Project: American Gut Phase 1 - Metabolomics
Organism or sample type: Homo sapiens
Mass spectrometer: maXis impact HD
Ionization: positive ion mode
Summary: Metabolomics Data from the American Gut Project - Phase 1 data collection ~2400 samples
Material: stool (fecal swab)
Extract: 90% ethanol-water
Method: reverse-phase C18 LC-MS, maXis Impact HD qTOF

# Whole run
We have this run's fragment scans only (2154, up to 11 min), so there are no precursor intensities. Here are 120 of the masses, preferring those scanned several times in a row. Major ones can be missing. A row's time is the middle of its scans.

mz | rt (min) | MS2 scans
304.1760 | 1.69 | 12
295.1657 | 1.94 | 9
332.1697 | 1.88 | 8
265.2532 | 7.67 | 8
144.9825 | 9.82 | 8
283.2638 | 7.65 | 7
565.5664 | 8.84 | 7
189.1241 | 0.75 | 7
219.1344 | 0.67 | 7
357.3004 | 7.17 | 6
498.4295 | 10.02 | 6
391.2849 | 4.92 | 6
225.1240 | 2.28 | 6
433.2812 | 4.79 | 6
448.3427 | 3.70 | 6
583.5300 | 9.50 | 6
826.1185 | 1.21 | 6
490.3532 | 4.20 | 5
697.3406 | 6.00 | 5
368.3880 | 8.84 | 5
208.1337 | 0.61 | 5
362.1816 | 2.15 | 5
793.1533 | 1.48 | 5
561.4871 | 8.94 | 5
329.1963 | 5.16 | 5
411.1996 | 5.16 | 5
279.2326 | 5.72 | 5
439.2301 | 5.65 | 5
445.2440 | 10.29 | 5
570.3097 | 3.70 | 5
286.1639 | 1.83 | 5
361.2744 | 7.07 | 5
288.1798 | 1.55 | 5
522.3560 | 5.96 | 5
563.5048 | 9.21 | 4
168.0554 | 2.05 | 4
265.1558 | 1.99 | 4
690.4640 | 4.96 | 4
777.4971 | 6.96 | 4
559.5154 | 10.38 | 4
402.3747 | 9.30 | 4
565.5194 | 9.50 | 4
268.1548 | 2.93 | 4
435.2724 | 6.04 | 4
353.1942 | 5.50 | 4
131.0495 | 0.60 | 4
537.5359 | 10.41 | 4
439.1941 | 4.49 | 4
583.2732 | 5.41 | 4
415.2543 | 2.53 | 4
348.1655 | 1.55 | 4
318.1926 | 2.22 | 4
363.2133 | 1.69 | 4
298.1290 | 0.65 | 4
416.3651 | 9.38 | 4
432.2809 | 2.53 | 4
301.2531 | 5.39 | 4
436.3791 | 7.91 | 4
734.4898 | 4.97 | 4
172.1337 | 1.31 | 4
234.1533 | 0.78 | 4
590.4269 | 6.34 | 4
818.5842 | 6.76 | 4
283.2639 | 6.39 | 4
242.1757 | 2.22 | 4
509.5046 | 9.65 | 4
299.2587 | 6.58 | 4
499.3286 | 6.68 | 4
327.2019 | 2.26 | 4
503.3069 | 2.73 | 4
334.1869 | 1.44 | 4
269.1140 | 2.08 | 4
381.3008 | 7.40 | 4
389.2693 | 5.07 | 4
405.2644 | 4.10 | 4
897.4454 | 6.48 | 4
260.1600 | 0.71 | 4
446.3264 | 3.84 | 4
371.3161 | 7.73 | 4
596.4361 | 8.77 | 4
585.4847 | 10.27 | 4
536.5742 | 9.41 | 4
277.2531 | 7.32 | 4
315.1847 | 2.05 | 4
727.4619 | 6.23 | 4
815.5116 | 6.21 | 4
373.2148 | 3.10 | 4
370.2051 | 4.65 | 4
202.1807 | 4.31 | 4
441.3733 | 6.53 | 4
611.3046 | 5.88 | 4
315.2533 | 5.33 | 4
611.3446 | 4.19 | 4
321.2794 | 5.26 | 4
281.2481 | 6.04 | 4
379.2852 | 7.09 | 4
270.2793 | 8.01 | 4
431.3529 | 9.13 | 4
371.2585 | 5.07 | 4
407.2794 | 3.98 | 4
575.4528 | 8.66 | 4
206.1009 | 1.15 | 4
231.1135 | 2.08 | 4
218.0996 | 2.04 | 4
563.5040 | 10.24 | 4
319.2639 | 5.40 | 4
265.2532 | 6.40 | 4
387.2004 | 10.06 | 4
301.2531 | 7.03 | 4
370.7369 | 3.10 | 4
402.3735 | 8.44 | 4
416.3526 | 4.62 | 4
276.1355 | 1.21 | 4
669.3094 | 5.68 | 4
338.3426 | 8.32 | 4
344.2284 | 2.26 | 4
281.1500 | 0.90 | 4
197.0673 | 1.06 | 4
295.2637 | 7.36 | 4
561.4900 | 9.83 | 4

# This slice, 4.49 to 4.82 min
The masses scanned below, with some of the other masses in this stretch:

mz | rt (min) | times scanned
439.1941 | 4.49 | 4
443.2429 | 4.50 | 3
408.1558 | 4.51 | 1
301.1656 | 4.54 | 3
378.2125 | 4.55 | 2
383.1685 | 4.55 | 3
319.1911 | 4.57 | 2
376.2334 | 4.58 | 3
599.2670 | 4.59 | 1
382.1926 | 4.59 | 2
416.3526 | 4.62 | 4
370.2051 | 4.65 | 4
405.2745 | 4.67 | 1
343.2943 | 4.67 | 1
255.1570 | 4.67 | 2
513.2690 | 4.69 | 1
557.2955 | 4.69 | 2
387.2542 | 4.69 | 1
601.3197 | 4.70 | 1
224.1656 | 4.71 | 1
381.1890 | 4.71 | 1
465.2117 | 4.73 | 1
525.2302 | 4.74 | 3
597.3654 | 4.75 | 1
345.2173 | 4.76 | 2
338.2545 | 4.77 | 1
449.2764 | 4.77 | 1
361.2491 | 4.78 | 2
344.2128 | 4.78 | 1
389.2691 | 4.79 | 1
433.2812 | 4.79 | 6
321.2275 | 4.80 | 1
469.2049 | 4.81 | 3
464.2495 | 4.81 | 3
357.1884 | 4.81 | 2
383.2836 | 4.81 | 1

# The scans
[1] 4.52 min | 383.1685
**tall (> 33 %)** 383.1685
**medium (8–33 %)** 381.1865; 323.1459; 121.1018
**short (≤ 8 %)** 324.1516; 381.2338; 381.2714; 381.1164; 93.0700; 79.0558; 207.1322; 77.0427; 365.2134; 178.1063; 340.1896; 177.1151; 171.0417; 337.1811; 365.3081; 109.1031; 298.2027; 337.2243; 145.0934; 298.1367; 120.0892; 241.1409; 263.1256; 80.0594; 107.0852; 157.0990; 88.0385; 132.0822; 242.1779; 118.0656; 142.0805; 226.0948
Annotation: Assigned product ions: 241.1409 C11H22NaO4+, 121.1018 C9H13+, 93.0700 C7H9+. Tentative composition C17H28NaO8+.

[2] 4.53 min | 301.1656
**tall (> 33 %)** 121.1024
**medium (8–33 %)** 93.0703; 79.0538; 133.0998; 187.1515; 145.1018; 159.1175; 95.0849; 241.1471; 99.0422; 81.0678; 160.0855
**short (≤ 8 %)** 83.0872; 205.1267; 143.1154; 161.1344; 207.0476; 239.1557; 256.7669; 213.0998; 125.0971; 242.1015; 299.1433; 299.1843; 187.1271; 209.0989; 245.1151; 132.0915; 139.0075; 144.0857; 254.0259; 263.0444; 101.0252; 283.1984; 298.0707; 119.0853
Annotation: Neutral losses: C6H12O6 to 121.1024. Tentative composition C15H25O6+. A better scan would help confirm this.

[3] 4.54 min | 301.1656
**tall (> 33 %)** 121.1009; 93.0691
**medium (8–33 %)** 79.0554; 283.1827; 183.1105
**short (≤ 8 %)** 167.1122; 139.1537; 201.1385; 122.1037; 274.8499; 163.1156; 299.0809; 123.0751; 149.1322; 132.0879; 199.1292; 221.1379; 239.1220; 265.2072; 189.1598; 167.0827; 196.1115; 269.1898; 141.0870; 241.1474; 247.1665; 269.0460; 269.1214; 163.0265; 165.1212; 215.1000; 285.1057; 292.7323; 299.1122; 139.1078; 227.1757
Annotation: Tentative composition C15H25O6+.

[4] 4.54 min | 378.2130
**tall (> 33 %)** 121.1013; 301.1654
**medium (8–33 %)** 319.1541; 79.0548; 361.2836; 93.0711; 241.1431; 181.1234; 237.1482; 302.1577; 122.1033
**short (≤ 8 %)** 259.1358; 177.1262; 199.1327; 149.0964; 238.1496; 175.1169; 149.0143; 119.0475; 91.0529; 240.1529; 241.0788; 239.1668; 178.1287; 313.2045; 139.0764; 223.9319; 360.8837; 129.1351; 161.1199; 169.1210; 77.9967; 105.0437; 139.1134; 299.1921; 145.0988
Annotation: Tentative composition C17H32NO8+.

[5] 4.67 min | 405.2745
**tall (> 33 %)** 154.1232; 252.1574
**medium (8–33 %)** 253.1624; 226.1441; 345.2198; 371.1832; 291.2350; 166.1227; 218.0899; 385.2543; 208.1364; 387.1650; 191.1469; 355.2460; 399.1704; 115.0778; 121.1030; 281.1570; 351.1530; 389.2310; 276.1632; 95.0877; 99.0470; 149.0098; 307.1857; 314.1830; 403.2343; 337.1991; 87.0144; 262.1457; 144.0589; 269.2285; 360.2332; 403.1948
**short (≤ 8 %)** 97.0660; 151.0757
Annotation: By mass alone: 166.1227 C10H16NO+, 154.1232 C9H16NO+, 151.0757 C9H11O2+. No formula scored well. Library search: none.

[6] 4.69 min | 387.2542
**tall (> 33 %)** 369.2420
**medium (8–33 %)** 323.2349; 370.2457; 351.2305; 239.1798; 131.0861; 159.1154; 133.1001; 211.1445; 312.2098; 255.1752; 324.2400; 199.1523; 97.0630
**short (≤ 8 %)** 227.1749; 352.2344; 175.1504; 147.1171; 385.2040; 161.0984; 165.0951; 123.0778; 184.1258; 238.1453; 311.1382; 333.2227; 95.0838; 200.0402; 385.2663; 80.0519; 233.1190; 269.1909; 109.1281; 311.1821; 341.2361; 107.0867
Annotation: By mass alone: 147.1171 C11H15+, 131.0861 C10H11+. No formula scored well. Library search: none.

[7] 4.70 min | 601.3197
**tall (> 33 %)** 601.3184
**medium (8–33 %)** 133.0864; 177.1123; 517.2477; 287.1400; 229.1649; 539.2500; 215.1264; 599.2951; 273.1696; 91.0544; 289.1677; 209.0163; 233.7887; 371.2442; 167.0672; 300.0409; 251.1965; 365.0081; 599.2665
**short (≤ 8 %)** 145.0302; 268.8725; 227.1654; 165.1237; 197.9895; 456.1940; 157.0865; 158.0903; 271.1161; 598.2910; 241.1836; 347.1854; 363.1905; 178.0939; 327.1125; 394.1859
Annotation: By mass alone: 165.1237 C6H17N2O3+, 157.0865 C8H13O3+, 133.0864 C6H13O3+, 91.0544 C7H7+. No formula scored well. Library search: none.

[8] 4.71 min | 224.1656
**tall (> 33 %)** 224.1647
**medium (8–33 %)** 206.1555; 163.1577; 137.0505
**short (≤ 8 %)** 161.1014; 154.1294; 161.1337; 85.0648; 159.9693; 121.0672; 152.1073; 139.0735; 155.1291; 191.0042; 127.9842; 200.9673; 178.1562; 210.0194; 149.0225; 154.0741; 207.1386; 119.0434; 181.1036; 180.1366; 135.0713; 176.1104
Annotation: Neutral losses: NH3 to 207.1386, H2O to 206.1555. By mass alone: 152.1073 C9H14NO+, 85.0648 C5H9O+. No formula scored well. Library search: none.

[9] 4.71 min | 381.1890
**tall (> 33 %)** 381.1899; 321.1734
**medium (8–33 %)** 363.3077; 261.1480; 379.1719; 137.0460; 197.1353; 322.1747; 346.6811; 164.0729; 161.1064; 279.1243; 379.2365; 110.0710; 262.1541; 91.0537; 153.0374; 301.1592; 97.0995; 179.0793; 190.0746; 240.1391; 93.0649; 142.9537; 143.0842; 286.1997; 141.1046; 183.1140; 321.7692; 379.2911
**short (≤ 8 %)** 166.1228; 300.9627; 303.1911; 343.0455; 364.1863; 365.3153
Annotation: Composition C18H30NaO7+; not identified further. A better scan would help confirm this.

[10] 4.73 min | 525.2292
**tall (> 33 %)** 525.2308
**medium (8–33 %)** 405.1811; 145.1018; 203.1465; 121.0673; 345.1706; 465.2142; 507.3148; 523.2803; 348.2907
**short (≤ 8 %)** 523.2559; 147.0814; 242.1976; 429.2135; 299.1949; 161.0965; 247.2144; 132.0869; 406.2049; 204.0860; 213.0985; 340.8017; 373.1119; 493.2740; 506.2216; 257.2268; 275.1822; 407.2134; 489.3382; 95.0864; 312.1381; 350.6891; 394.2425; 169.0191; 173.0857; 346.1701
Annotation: Tentative composition C24H38NaO11+. A better scan would help confirm this.

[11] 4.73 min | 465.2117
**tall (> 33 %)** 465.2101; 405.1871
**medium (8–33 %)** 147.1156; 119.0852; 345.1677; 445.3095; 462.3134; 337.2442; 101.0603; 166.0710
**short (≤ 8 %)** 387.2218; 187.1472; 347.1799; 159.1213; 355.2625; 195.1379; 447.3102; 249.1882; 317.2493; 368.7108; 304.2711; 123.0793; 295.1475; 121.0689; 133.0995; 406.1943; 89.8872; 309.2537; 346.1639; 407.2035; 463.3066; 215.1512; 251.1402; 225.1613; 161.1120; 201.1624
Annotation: Tentative composition C22H34NaO9+. A better scan would help confirm this.

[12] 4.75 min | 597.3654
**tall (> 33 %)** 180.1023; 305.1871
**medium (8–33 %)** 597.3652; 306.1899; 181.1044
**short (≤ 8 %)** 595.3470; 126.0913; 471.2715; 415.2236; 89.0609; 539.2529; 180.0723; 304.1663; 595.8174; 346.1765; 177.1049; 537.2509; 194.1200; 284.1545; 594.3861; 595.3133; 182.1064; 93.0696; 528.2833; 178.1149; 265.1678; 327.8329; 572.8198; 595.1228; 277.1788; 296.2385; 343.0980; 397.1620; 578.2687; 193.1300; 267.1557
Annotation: Fragment formulas: 305.1871 C17H25N2O3+, 180.1023 C10H14NO2+, 126.0913 C7H12NO+. [M+H]+ of C33H48N4O6; best candidate, uncertain: Stercobilinogen, CCC1C(=O)NC(Cc2[nH]c(Cc3[nH]c(CC4NC(=O)C(C)C4CC)c(C)c3CCC(=O)O)c(CCC(=O)O)c2C)C1C. Class: Tetrapyrroles and derivatives.
Ranked candidates for C33H48N4O6 [M+H]+:
- Stercobilinogen, CCC1C(=O)NC(Cc2[nH]c(Cc3[nH]c(CC4NC(=O)C(C)C4CC)c(C)c3CCC(=O)O)c(CCC(=O)O)c2C)C1C: 0.69
- other: 0.31

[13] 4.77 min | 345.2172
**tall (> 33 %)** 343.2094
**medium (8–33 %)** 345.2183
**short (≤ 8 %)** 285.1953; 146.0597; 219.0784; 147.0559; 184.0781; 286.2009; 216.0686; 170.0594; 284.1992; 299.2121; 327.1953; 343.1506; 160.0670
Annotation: Tentative composition C20H29N2O3+. A better scan would help confirm this. Some main peaks are unassigned, so the spectrum may be mixed.

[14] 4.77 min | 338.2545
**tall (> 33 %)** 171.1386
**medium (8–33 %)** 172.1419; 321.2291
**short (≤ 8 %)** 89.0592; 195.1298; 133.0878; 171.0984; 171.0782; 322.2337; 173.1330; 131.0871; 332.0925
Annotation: Neutral losses: NH3 to 321.2291. [M+NH4]+ of C16H32O6, probably 2-[2-[2-(2-hydroxyethoxy)ethoxy]ethoxy]ethyl octanoate, CCCCCCCC(=O)OCCOCCOCCOCCO. Class: Fatty Acyls.
Ranked candidates for C16H32O6 [M+NH4]+:
- 2-[2-[2-(2-hydroxyethoxy)ethoxy]ethoxy]ethyl octanoate, CCCCCCCC(=O)OCCOCCOCCOCCO: 0.70
- CCCCC(CC)C(=O)OCCOCCOCCOCCO: 0.04
- other: 0.26

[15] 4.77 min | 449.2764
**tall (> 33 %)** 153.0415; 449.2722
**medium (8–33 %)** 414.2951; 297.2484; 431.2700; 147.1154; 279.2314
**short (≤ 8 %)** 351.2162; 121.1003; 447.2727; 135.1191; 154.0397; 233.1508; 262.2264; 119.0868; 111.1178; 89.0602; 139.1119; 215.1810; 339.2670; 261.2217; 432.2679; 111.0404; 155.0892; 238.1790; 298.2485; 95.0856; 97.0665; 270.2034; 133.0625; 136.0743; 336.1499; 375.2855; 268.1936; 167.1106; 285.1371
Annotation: Peaks explained: 233.1508 C10H21N2O4+, 153.0415 C5H5N4O2+. Tentative composition C23H37N4O5+.

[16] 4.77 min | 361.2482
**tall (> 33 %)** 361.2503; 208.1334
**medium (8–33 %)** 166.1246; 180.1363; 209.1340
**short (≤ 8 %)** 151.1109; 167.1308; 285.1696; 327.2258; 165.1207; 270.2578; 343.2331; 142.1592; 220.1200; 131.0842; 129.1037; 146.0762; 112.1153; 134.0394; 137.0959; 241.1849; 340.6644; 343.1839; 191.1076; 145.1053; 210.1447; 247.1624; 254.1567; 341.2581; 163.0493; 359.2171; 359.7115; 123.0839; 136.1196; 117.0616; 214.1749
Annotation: Tentative composition C21H33N2O3+. A better scan would help confirm this.

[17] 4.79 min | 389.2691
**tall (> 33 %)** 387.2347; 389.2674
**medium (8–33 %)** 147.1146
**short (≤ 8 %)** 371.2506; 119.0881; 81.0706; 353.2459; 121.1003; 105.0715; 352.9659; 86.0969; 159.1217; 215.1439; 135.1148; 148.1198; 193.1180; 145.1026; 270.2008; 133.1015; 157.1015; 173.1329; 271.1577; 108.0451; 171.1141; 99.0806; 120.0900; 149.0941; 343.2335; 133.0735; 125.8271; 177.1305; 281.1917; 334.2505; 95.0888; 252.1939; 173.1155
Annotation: Tentative composition C24H37O4+. Some main peaks are unassigned, so the spectrum may be mixed.

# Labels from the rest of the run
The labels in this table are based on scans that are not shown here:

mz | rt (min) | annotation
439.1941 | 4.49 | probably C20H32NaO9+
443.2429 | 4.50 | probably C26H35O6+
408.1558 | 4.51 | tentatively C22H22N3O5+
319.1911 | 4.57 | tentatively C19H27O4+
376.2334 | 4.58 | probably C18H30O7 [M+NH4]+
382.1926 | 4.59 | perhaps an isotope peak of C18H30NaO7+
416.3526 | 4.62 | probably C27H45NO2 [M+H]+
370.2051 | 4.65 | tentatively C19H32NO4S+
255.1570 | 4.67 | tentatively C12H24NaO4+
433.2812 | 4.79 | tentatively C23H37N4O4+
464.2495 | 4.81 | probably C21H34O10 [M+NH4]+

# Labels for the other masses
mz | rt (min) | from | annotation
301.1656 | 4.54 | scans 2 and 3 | tentatively C15H25O6+
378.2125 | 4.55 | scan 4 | tentatively C17H32NO8+
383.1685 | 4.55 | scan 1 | tentatively C17H28NaO8+
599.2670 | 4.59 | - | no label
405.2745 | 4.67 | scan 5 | no label
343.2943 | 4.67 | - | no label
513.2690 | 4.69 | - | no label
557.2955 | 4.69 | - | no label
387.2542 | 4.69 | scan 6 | no label
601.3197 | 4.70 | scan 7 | no label
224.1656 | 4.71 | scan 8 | no label
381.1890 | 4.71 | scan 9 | probably C18H30NaO7+
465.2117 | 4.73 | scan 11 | tentatively C22H34NaO9+
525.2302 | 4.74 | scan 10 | tentatively C24H38NaO11+
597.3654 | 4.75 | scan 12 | tentatively Stercobilinogen, C33H48N4O6 [M+H]+
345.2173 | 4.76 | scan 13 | tentatively C20H29N2O3+ (the spectrum may be mixed)
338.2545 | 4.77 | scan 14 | likely 2-[2-[2-(2-hydroxyethoxy)ethoxy]ethoxy]ethyl octanoate, C16H32O6 [M+NH4]+, usually a lab contaminant
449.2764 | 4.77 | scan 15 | tentatively C23H37N4O5+
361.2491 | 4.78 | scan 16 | tentatively C21H33N2O3+
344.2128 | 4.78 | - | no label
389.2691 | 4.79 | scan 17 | tentatively C24H37O4+ (the spectrum may be mixed)
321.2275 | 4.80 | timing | probably [M+H]+ of the molecule that gives 338.2545 (C16H32O6), usually a lab contaminant
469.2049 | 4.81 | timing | probably [M+Na]+ of the molecule that gives 464.2495 (C21H34O10)
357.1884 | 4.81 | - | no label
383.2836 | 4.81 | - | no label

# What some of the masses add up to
- At 4.77 min, 2 masses probably come from one molecule, likely 2-[2-[2-(2-hydroxyethoxy)ethoxy]ethoxy]ethyl octanoate (C16H32O6), usually a lab contaminant: 338.2545 [M+NH4]+ and 321.2275 [M+H]+.
- At 4.81 min, 2 masses probably come from one molecule, C21H34O10: 464.2495 [M+NH4]+ and 469.2049 [M+Na]+.